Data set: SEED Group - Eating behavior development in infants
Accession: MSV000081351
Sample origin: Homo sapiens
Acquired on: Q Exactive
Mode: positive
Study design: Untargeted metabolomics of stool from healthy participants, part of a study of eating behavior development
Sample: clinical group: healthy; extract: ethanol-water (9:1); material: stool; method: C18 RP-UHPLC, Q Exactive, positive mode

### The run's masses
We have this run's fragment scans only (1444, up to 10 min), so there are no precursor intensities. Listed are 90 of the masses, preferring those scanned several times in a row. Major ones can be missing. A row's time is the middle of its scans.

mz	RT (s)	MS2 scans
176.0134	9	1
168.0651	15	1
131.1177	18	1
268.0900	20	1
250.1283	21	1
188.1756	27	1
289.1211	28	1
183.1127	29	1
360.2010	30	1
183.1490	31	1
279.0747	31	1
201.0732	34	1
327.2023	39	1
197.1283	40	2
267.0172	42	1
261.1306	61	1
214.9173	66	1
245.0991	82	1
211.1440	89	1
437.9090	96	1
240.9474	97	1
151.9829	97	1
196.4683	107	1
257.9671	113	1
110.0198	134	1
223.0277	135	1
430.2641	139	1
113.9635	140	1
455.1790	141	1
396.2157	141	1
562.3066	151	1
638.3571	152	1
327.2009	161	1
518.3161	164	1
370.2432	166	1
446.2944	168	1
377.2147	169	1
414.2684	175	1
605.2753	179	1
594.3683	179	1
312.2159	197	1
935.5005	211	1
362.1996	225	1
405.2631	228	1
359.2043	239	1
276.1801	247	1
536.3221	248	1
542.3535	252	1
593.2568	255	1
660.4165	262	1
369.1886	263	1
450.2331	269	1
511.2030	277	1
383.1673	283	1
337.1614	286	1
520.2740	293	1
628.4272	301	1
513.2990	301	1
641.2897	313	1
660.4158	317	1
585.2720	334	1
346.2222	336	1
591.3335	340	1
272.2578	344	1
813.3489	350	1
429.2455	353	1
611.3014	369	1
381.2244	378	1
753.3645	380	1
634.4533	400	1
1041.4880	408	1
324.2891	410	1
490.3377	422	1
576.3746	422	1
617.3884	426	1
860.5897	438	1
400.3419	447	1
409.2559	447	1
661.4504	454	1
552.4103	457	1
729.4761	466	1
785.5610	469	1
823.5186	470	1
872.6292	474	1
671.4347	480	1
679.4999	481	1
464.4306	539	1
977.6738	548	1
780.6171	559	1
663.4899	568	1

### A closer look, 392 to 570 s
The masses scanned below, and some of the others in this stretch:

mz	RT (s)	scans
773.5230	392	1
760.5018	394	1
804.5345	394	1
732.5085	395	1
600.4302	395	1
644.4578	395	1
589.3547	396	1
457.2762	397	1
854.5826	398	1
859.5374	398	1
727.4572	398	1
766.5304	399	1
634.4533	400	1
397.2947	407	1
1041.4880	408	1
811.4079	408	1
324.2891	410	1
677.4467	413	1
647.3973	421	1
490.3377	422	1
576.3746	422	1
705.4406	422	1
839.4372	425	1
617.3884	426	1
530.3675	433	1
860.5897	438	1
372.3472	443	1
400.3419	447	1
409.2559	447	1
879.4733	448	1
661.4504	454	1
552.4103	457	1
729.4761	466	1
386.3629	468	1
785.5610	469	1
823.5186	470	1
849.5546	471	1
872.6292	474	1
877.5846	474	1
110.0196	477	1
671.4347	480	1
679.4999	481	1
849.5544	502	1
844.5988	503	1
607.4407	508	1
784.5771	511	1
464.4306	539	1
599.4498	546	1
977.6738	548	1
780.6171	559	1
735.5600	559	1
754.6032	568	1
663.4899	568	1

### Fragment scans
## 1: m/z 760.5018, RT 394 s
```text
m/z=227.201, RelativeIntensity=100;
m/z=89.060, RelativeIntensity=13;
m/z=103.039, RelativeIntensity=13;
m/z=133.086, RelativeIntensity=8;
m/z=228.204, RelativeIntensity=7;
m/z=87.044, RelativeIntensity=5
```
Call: [M+NH4]+ of C36H70O15; a weak lead is CCCCCCCCCCCC(=O)OCCOCCOCCOCCOCCOCCOCCOCCOCCOCCOCCOCC(=O)O or something close to it. (p = 0.67). Likely class: Carboxylic acids and derivatives.
Annotated peaks: m/z 227.201 C14H27O2+; m/z 103.039 C4H7O3+; m/z 89.060 C4H9O2+; m/z 87.044 C4H7O2+

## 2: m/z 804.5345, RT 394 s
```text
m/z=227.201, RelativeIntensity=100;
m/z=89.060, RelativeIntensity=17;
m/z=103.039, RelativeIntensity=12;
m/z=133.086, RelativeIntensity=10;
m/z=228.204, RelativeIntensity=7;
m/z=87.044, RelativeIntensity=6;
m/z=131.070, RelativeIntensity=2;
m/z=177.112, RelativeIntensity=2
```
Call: [M+NH4]+ of C38H74O16; a weak lead is CCCCCCCCCCCC(=O)OCCOCCOCCOCCOCCOCCOCCOCCOCCOCCOCCOCCOCC(=O)O or something close to it. (p = 0.64).
Annotated peaks: m/z 227.201 C14H27O2+; m/z 103.039 C4H7O3+; m/z 89.060 C4H9O2+; m/z 87.044 C4H7O2+

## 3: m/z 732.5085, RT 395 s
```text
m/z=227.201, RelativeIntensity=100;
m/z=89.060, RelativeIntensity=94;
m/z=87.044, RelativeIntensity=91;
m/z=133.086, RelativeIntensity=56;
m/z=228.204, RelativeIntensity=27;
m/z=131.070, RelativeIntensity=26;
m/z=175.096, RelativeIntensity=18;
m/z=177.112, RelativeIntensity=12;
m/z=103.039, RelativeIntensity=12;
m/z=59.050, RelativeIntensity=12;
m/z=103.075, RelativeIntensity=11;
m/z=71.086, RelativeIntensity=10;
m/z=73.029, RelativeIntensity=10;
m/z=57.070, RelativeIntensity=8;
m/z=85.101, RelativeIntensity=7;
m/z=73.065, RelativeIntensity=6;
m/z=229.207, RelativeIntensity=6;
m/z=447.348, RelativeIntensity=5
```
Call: Low-mass fragments fit 131.070 C6H11O3+, 103.075 C5H11O2+, 103.039 C4H7O3+, 89.060 C4H9O2+, 87.044 C4H7O2+, 85.101 C6H13+, 73.065 C4H9O+, 73.029 C3H5O2+, 71.086 C5H11+, 59.050 C3H7O+, 57.070 C4H9+. Possible markers: 89.060 (polyethylene glycol unit). No formula scored well. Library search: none.

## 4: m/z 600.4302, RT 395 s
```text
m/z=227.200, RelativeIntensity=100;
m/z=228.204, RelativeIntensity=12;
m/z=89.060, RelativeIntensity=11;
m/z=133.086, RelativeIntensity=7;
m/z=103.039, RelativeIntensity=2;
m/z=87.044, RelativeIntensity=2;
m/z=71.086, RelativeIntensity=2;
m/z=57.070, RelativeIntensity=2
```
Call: Likely formula C29H58O11 ([M+NH4]+, ion C29H62NO11+). (p = 0.98).
Annotated peaks: m/z 227.200 C14H27O2+; m/z 89.060 C4H9O2+
Ranked candidates for C29H58O11 [M+NH4]+: CCCCCCCCCCCC(=O)OCCOCCOCCOCCOCC(O)COCCOCCOCCO (in silico) (5%); CCCCCCCCCCCC(=O)OCCOCC(O)COCCOCCOCCOCCOCCOCCO (in silico) (4%); CCCCCCCCCCCC(=O)OCCOCCOCCOCCOCCOCCOCCOCC(O)CO (in silico) (3%); CCCCCCCCCCCC(=O)OCCOCCOCCOCC(O)COCCOCCOCCOCCO (in silico) (3%); not listed (85%)

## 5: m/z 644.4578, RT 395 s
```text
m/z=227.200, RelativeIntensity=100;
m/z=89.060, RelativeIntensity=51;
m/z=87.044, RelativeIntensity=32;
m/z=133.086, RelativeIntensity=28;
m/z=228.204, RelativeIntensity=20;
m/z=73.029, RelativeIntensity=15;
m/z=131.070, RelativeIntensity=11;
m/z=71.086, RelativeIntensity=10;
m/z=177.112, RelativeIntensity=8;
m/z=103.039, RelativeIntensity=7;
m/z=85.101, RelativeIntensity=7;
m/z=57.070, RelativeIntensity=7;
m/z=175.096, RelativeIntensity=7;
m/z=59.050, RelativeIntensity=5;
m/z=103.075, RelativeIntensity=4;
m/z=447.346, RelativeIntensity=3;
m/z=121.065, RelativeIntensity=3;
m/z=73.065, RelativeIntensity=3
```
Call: Likely formula C31H62O12 ([M+NH4]+, ion C31H66NO12+). This scan alone may not settle the call. (p = 0.79).
Annotated peaks: m/z 227.200 C14H27O2+; m/z 177.112 C8H17O4+; m/z 175.096 C8H15O4+; m/z 131.070 C6H11O3+; m/z 103.075 C5H11O2+; m/z 103.039 C4H7O3+; m/z 89.060 C4H9O2+; m/z 87.044 C4H7O2+; m/z 85.101 C6H13+; m/z 73.029 C3H5O2+; m/z 71.086 C5H11+; m/z 59.050 C3H7O+; m/z 57.070 C4H9+
Ranked candidates for C31H62O12 [M+NH4]+: CCCCCCCCCCCC(=O)OCCOCCOCCOCCOCCOCCOCCOCCOCC(O)CO (15%); CCCCCCCCCCCC(=O)OCCOCCOCCOCCOCC(O)COCCOCCOCCOCCO (in silico) (4%); CCCCCCCCCCCC(=O)OCCOCC(O)COCCOCCOCCOCCOCCOCCOCCO (in silico) (3%); not listed (78%)

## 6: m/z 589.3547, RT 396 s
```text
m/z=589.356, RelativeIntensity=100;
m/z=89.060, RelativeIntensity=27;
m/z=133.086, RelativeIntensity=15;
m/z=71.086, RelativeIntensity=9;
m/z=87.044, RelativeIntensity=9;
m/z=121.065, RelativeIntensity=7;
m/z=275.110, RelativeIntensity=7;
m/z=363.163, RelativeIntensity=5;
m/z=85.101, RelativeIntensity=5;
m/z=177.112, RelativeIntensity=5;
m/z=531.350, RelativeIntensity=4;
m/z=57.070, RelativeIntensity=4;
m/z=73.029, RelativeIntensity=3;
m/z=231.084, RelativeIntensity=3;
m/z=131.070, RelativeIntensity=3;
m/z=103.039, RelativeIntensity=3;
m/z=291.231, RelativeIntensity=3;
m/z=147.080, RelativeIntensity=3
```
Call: Likely formula C28H54O11 ([M+Na]+, ion C28H54NaO11+). (p = 0.81).
Annotated peaks: m/z 589.356 precursor; m/z 531.350 C26H52NaO9+ loss of C2H2O2; m/z 363.163 C14H28NaO9+; m/z 291.231 C19H31O2+; m/z 275.110 C10H20NaO7+; m/z 231.084 C8H16NaO6+; m/z 177.112 C8H17O4+; m/z 147.080 C10H11O+; m/z 131.070 C6H11O3+; m/z 121.065 C8H9O+; m/z 103.039 C4H7O3+; m/z 89.060 C4H9O2+; m/z 87.044 C4H7O2+; m/z 85.101 C6H13+; m/z 73.029 C3H5O2+; m/z 71.086 C5H11+; m/z 57.070 C4H9+
Ranked candidates for C28H54O11 [M+Na]+: CCCCCCCCCCCC(=O)OCCOCCOCCOCCOCCOCCOCCOCC(=O)O (22%); not listed (78%)

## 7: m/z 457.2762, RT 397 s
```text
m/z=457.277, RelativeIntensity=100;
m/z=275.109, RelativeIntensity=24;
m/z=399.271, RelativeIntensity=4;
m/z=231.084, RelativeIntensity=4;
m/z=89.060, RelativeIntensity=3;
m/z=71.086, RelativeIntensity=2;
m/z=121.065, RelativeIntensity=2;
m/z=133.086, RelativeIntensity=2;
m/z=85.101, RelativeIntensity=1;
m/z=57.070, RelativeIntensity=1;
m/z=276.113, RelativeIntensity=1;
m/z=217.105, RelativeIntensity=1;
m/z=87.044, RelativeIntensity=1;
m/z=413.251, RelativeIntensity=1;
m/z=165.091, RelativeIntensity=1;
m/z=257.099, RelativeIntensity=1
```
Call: Likely CCCCCCCCCCCC(=O)OCCOCCOCCOCCOCC(=O)O or a close isomer (C22H42O8, [M+Na]+). (p = 0.71). Likely class: Carboxylic acids and derivatives.
Annotated peaks: m/z 457.277 precursor; m/z 399.271 C20H40NaO6+ loss of C2H2O2; m/z 275.109 C10H20NaO7+ loss of C12H22O; m/z 231.084 C8H16NaO6+; m/z 217.105 C8H18NaO5+; m/z 121.065 C8H9O+; m/z 89.060 C4H9O2+; m/z 85.101 C6H13+; m/z 71.086 C5H11+; m/z 57.070 C4H9+

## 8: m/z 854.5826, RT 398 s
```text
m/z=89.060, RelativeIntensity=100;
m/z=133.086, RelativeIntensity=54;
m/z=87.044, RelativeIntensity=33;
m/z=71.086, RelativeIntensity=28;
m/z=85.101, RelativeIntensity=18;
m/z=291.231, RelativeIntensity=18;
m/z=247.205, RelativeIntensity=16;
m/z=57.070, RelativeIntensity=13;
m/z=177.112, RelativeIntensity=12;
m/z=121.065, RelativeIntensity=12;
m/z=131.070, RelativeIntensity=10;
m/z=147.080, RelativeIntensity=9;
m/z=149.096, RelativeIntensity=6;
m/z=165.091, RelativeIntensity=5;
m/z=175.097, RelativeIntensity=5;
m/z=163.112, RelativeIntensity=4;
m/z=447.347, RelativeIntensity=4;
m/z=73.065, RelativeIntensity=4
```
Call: [M+NH4]+ of C43H80O15; a weak lead is CCCCCCCCCc1ccc(OCCOCCOCCOCCOCCOCCOCCOCCOCCOCCOCCOCCOCCOCCO)cc1 or something close to it. (p = 0.52). Likely class: Phenol ethers.
Annotated peaks: m/z 291.231 C19H31O2+; m/z 247.205 C17H27O+; m/z 177.112 C8H17O4+; m/z 175.097 C8H15O4+; m/z 165.091 C10H13O2+; m/z 163.112 C11H15O+; m/z 149.096 C10H13O+; m/z 147.080 C10H11O+; m/z 131.070 C6H11O3+; m/z 121.065 C8H9O+; m/z 89.060 C4H9O2+; m/z 87.044 C4H7O2+; m/z 85.101 C6H13+; m/z 71.086 C5H11+; m/z 57.070 C4H9+
Ranked candidates for C43H80O15 [M+NH4]+: CCCCCCCCCc1ccc(OCCOCCOCCOCCOCCOCCOCCOCCOCCOCCOCCOCCOCCOCCO)cc1 (33%); CCC(C)CCC(CC)c1ccc(OCCOCCOCCOCCOCCOCCOCCOCCOCCOCCOCCOCCOCCOCCO)cc1 (6%); CCCCCCC(C)(C)c1ccc(OCCOCCOCCOCCOCCOCCOCCOCCOCCOCCOCCOCCOCCOCCO)cc1 (4%); not listed (57%)

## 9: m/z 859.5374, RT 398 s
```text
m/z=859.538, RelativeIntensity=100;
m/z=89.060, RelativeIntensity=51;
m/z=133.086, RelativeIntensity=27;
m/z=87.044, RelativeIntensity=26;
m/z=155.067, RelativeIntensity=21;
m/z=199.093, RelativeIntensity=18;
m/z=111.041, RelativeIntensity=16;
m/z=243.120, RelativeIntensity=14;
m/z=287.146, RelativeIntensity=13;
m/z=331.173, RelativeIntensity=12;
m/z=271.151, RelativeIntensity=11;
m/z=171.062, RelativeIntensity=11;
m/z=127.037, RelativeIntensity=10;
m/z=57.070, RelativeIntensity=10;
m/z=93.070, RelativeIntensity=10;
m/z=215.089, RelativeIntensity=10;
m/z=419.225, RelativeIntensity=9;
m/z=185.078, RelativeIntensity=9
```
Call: Appears at about the same time as scan 8, and the two masses fit one molecule, C43H80O15, as [M+NH4]+ there and [M+Na]+ here. So this ion is probably C43H80NaO15+.
Annotated peaks: m/z 859.538 precursor; m/z 419.225 C18H36NaO9+; m/z 331.173 C14H28NaO7+; m/z 287.146 C12H24NaO6+; m/z 271.151 C12H24NaO5+; m/z 243.120 C10H20NaO5+; m/z 215.089 C8H16NaO5+; m/z 199.093 C8H16NaO4+; m/z 185.078 C7H14NaO4+; m/z 171.062 C6H12NaO4+; m/z 155.067 C6H12NaO3+; m/z 127.037 C4H8NaO3+; m/z 111.041 C4H8NaO2+; m/z 93.070 C7H9+; m/z 89.060 C4H9O2+; m/z 87.044 C4H7O2+; m/z 57.070 C4H9+
Ranked candidates for C43H80O15 [M+Na]+: CCCCCCCCCc1ccc(OCCOCCOCCOCCOCCOCCOCCOCCOCCOCCOCCOCCOCCOCCO)cc1 (23%); not listed (77%)

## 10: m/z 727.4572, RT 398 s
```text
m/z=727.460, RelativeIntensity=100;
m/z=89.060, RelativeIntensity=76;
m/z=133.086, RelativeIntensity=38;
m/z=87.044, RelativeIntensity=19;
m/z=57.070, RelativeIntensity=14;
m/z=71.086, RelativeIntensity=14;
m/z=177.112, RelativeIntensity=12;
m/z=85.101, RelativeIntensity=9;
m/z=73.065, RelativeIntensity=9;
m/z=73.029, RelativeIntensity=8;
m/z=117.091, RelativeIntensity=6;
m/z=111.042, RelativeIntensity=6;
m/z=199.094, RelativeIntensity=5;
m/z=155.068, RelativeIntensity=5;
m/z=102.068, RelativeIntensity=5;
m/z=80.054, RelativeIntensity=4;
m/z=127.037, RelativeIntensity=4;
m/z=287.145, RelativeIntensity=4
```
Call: Likely formula C37H68O12 ([M+Na]+, ion C37H68NaO12+). (p = 0.72).
Annotated peaks: m/z 727.460 precursor; m/z 287.145 C12H24NaO6+; m/z 199.094 C8H16NaO4+; m/z 177.112 C8H17O4+; m/z 155.068 C6H12NaO3+; m/z 127.037 C4H8NaO3+; m/z 117.091 C6H13O2+; m/z 111.042 C4H8NaO2+; m/z 89.060 C4H9O2+; m/z 87.044 C4H7O2+; m/z 85.101 C6H13+; m/z 73.065 C4H9O+; m/z 73.029 C3H5O2+; m/z 71.086 C5H11+; m/z 57.070 C4H9+
Ranked candidates for C37H68O12 [M+Na]+: CCCCCCC(C)(C)c1ccc(OCCOCCOCCOCCOCCOCCOCCOCCOCCOCCOCCO)cc1 (14%); CCCCCCCCCc1ccc(OCCOCCOCCOCCOCCOCCOCCOCCOCCOCCOCCO)cc1 (6%); not listed (80%)

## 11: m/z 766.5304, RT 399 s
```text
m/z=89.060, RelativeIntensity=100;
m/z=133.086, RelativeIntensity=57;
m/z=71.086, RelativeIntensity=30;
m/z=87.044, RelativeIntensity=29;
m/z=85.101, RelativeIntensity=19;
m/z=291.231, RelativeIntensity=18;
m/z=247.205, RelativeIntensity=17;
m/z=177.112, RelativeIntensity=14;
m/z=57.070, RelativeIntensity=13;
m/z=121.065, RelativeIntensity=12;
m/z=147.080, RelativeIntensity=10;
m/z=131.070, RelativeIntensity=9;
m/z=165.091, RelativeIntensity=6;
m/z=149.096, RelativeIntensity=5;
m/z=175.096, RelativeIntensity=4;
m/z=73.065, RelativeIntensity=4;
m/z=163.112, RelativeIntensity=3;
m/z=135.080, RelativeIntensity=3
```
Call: [M+NH4]+ of C39H72O13; a weak lead is CCCCCCCCCc1ccc(OCCOCCOCCOCCOCCOCCOCCOCCOCCOCCOCCOCCO)cc1 or something close to it. (p = 0.52).
Annotated peaks: m/z 291.231 C19H31O2+; m/z 247.205 C17H27O+; m/z 177.112 C8H17O4+; m/z 175.096 C8H15O4+; m/z 165.091 C10H13O2+; m/z 149.096 C10H13O+; m/z 147.080 C10H11O+; m/z 131.070 C6H11O3+; m/z 121.065 C8H9O+; m/z 89.060 C4H9O2+; m/z 87.044 C4H7O2+; m/z 85.101 C6H13+; m/z 71.086 C5H11+; m/z 57.070 C4H9+
Ranked candidates for C39H72O13 [M+NH4]+: CCCCCCCCCc1ccc(OCCOCCOCCOCCOCCOCCOCCOCCOCCOCCOCCOCCO)cc1 (33%); CCCCCCC(C)(C)c1ccc(OCCOCCOCCOCCOCCOCCOCCOCCOCCOCCOCCOCCO)cc1 (4%); not listed (63%)

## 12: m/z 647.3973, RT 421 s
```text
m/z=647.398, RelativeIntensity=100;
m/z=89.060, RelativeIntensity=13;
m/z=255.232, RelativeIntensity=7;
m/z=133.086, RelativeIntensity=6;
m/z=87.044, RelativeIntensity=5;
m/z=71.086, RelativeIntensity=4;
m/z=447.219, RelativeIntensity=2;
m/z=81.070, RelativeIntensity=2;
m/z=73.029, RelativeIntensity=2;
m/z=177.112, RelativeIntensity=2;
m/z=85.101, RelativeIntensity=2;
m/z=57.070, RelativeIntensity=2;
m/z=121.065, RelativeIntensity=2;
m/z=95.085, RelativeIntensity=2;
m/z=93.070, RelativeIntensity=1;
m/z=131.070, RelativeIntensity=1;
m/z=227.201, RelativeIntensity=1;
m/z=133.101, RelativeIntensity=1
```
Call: Likely formula C31H60O12 ([M+Na]+, ion C31H60NaO12+). (p = 0.90). Likely class: Carboxylic acids and derivatives. Another ion of the same compound would help confirm this.
Annotated peaks: m/z 647.398 precursor; m/z 447.219 C19H36NaO10+; m/z 255.232 C16H31O2+; m/z 227.201 C14H27O2+; m/z 177.112 C8H17O4+; m/z 131.070 C6H11O3+; m/z 121.065 C8H9O+; m/z 95.085 C7H11+; m/z 93.070 C7H9+; m/z 89.060 C4H9O2+; m/z 87.044 C4H7O2+; m/z 85.101 C6H13+; m/z 81.070 C6H9+; m/z 73.029 C3H5O2+; m/z 71.086 C5H11+; m/z 57.070 C4H9+

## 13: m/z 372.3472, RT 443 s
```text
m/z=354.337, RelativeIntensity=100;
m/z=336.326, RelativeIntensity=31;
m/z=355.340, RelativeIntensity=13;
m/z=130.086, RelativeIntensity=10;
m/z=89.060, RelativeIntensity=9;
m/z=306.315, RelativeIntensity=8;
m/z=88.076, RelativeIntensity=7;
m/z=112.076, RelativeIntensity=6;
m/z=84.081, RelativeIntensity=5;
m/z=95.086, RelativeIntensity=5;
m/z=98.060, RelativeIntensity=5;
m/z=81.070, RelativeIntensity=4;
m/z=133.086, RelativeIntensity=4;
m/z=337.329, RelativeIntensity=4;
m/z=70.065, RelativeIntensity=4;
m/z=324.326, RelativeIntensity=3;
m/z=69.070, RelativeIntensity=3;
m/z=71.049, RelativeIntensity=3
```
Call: Likely formula C22H45NO3 ([M+H]+, ion C22H46NO3+). (p = 0.98).
Annotated peaks: m/z 354.337 C22H44NO2+ loss of H2O; m/z 336.326 C22H42NO+ loss of 2 H2O; m/z 306.315 C21H40N+; m/z 130.086 C6H12NO2+; m/z 112.076 C6H10NO+; m/z 98.060 C5H8NO+; m/z 95.086 C7H11+; m/z 88.076 C4H10NO+; m/z 84.081 C5H10N+; m/z 81.070 C6H9+

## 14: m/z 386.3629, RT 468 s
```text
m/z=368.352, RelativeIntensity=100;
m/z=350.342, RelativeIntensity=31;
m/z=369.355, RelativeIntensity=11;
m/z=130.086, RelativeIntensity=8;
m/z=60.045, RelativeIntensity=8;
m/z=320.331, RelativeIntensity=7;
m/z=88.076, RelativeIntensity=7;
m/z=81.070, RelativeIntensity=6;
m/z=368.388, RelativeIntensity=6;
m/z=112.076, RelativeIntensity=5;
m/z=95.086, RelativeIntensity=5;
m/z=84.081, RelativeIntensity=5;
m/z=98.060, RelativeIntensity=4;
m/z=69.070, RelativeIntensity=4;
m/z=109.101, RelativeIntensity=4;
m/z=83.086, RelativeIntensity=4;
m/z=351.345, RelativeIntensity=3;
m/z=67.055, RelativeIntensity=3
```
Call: Likely the lipid Cer 23:0;O2 (C23H47NO3, [M+H]+). (p = 0.76).
Annotated peaks: m/z 368.352 C23H46NO2+ loss of H2O; m/z 350.342 C23H44NO+ loss of 2 H2O; m/z 320.331 C22H42N+; m/z 130.086 C6H12NO2+; m/z 112.076 C6H10NO+; m/z 98.060 C5H8NO+; m/z 95.086 C7H11+; m/z 88.076 C4H10NO+; m/z 84.081 C5H10N+; m/z 81.070 C6H9+; m/z 60.045 C2H6NO+

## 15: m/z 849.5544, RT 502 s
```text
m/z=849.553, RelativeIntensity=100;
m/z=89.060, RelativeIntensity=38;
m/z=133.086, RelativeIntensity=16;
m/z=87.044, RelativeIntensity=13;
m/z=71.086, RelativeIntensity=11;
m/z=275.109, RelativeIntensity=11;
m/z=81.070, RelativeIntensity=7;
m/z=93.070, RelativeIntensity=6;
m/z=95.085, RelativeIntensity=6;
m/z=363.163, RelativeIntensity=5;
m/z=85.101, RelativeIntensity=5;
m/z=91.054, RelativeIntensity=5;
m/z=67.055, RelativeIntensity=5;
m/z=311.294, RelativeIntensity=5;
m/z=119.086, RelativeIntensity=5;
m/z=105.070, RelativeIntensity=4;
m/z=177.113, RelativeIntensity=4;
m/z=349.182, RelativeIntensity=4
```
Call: Likely formula C42H82O15 ([M+Na]+, ion C42H82NaO15+). (p = 0.91).
Annotated peaks: m/z 849.553 precursor; m/z 363.163 C14H28NaO9+; m/z 349.182 C14H30NaO8+; m/z 311.294 C20H39O2+; m/z 275.109 C10H20NaO7+; m/z 177.113 C8H17O4+; m/z 119.086 C9H11+; m/z 105.070 C8H9+; m/z 95.085 C7H11+; m/z 93.070 C7H9+; m/z 91.054 C7H7+; m/z 89.060 C4H9O2+; m/z 87.044 C4H7O2+; m/z 85.101 C6H13+; m/z 81.070 C6H9+; m/z 71.086 C5H11+; m/z 67.055 C5H7+
Ranked candidates for C42H82O15 [M+Na]+: CCCCCCCCCCCCCCCCCC(=O)OCCOCCOCCOCCOCCOCCOCCOCCOCCOCCOCCOCC(=O)O (49%); not listed (51%)

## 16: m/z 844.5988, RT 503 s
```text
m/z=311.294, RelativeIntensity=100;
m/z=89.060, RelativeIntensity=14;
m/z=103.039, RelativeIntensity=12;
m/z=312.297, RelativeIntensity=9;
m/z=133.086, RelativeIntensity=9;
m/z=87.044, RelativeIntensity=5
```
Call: Elutes with scan 15, and together they fit one molecule, C42H82O15, as [M+Na]+ there and [M+NH4]+ here. [M+NH4]+ of C42H82O15; a weak lead is CCCCCCCCCCCCCCCCCC(=O)OCCOCCOCCOCCOCCOCCOCCOCCOCCOCCOCCOCC(=O)O or something close to it. (p = 0.69).
Annotated peaks: m/z 311.294 C20H39O2+; m/z 103.039 C4H7O3+; m/z 89.060 C4H9O2+; m/z 87.044 C4H7O2+

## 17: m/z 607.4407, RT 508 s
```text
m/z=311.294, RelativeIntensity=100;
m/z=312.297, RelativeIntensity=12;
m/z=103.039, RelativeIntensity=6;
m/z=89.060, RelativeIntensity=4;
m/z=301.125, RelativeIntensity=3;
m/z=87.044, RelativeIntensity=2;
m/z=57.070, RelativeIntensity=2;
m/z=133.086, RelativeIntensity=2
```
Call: Composition C32H63O10+; not identified further. (p = 0.95).
Annotated peaks: m/z 311.294 C20H39O2+; m/z 103.039 C4H7O3+

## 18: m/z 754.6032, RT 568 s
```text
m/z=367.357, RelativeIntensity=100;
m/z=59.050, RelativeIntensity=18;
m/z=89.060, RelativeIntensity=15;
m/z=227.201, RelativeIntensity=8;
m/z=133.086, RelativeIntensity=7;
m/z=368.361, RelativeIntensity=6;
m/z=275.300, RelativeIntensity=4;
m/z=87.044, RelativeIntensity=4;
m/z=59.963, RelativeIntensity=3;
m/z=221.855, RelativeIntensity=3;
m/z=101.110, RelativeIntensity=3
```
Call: Likely formula C40H80O11 ([M+NH4]+, ion C40H84NO11+). (p = 0.93).
Annotated peaks: m/z 367.357 C24H47O2+; m/z 227.201 C14H27O2+; m/z 59.050 C3H7O+
Ranked candidates for C40H80O11 [M+NH4]+: CCCCCCCCCCCCCCCCCCCCCC(=O)OCCOCCOCCOCCOCCOCCOCCOCCOCCO (in silico) (20%); not listed (80%)

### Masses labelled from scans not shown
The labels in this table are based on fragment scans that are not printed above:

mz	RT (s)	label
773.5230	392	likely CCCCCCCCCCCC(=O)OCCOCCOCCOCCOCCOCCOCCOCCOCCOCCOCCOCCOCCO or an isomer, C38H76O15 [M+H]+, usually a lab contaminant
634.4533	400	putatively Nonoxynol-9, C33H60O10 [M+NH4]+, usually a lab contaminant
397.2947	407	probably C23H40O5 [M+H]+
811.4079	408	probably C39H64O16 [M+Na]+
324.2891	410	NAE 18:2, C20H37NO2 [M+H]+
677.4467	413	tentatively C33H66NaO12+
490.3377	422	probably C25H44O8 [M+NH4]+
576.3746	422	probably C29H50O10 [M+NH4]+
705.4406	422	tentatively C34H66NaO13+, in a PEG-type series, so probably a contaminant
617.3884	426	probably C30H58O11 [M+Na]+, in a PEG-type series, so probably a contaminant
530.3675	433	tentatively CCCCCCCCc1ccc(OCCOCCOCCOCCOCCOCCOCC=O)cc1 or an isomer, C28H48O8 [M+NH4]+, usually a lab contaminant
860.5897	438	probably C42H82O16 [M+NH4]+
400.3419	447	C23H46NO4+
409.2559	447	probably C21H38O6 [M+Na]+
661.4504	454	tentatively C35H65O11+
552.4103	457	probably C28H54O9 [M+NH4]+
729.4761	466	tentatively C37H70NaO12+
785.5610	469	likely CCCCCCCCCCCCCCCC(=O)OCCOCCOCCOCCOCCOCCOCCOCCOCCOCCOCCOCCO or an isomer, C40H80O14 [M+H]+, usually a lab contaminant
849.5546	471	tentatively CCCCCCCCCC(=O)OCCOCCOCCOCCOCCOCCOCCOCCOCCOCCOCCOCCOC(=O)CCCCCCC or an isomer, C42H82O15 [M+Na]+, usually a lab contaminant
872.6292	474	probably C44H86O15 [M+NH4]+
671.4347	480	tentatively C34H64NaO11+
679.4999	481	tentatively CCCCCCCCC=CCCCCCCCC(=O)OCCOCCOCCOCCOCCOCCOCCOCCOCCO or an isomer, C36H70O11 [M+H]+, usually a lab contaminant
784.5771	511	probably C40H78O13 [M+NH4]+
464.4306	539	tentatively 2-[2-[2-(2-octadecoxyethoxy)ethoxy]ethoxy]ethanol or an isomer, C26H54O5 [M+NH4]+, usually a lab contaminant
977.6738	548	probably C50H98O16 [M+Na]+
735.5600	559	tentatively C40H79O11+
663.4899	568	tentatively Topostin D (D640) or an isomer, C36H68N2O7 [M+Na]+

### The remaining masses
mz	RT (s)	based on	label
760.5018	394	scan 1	tentatively CCCCCCCCCCCC(=O)OCCOCCOCCOCCOCCOCCOCCOCCOCCOCCOCCOCC(=O)O or an isomer, C36H70O15 [M+NH4]+, usually a lab contaminant
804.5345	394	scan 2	tentatively CCCCCCCCCCCC(=O)OCCOCCOCCOCCOCCOCCOCCOCCOCCOCCOCCOCCOCC(=O)O or an isomer, C38H74O16 [M+NH4]+, usually a lab contaminant
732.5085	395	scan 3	unknown
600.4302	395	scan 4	probably C29H58O11 [M+NH4]+
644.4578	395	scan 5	probably C31H62O12 [M+NH4]+
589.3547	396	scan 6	probably C28H54O11 [M+Na]+
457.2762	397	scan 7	likely CCCCCCCCCCCC(=O)OCCOCCOCCOCCOCC(=O)O or an isomer, C22H42O8 [M+Na]+, usually a lab contaminant
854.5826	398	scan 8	tentatively CCCCCCCCCc1ccc(OCCOCCOCCOCCOCCOCCOCCOCCOCCOCCOCCOCCOCCOCCO)cc1 or an isomer, C43H80O15 [M+NH4]+, usually a lab contaminant
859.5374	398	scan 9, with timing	probably [M+Na]+ of the molecule that gives 854.5826 (C43H80O15), usually a lab contaminant
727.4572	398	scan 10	probably C37H68O12 [M+Na]+, in a PEG-type series, so probably a contaminant
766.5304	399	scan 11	tentatively CCCCCCCCCc1ccc(OCCOCCOCCOCCOCCOCCOCCOCCOCCOCCOCCOCCO)cc1 or an isomer, C39H72O13 [M+NH4]+, usually a lab contaminant
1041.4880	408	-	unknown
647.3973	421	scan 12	probably C31H60O12 [M+Na]+
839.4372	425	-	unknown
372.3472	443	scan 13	probably C22H45NO3 [M+H]+
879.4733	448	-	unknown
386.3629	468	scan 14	likely Cer 23:0;O2, C23H47NO3 [M+H]+
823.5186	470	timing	probably [M+K]+ of the molecule that gives 785.5610 (C40H80O14), usually a lab contaminant
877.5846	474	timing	probably [M+Na]+ of the molecule that gives 872.6292 (C44H86O15)
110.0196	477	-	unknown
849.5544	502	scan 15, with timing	probably [M+Na]+ of the molecule that gives 844.5988 (C42H82O15), usually a lab contaminant
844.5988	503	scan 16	tentatively CCCCCCCCCCCCCCCCCC(=O)OCCOCCOCCOCCOCCOCCOCCOCCOCCOCCOCCOCC(=O)O or an isomer, C42H82O15 [M+NH4]+, usually a lab contaminant
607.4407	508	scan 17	C32H63O10+
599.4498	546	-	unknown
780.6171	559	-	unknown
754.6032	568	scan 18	probably C40H80O11 [M+NH4]+

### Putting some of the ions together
- At 398 s, 2 masses probably come from one molecule, tentatively CCCCCCCCCc1ccc(OCCOCCOCCOCCOCCOCCOCCOCCOCCOCCOCCOCCOCCOCCO)cc1 or an isomer (C43H80O15), usually a lab contaminant: 854.5826 [M+NH4]+ and 859.5374 [M+Na]+.
- At 469 s, 2 masses probably come from one molecule, likely CCCCCCCCCCCCCCCC(=O)OCCOCCOCCOCCOCCOCCOCCOCCOCCOCCOCCOCCO or an isomer (C40H80O14), usually a lab contaminant: 785.5610 [M+H]+ and 823.5186 [M+K]+.
- At 474 s, 2 masses probably come from one molecule, C44H86O15: 872.6292 [M+NH4]+ and 877.5846 [M+Na]+.
- At 503 s, 2 masses probably come from one molecule, tentatively CCCCCCCCCCCCCCCCCC(=O)OCCOCCOCCOCCOCCOCCOCCOCCOCCOCCOCCOCC(=O)O or an isomer (C42H82O15), usually a lab contaminant: 844.5988 [M+NH4]+ and 849.5544 [M+Na]+.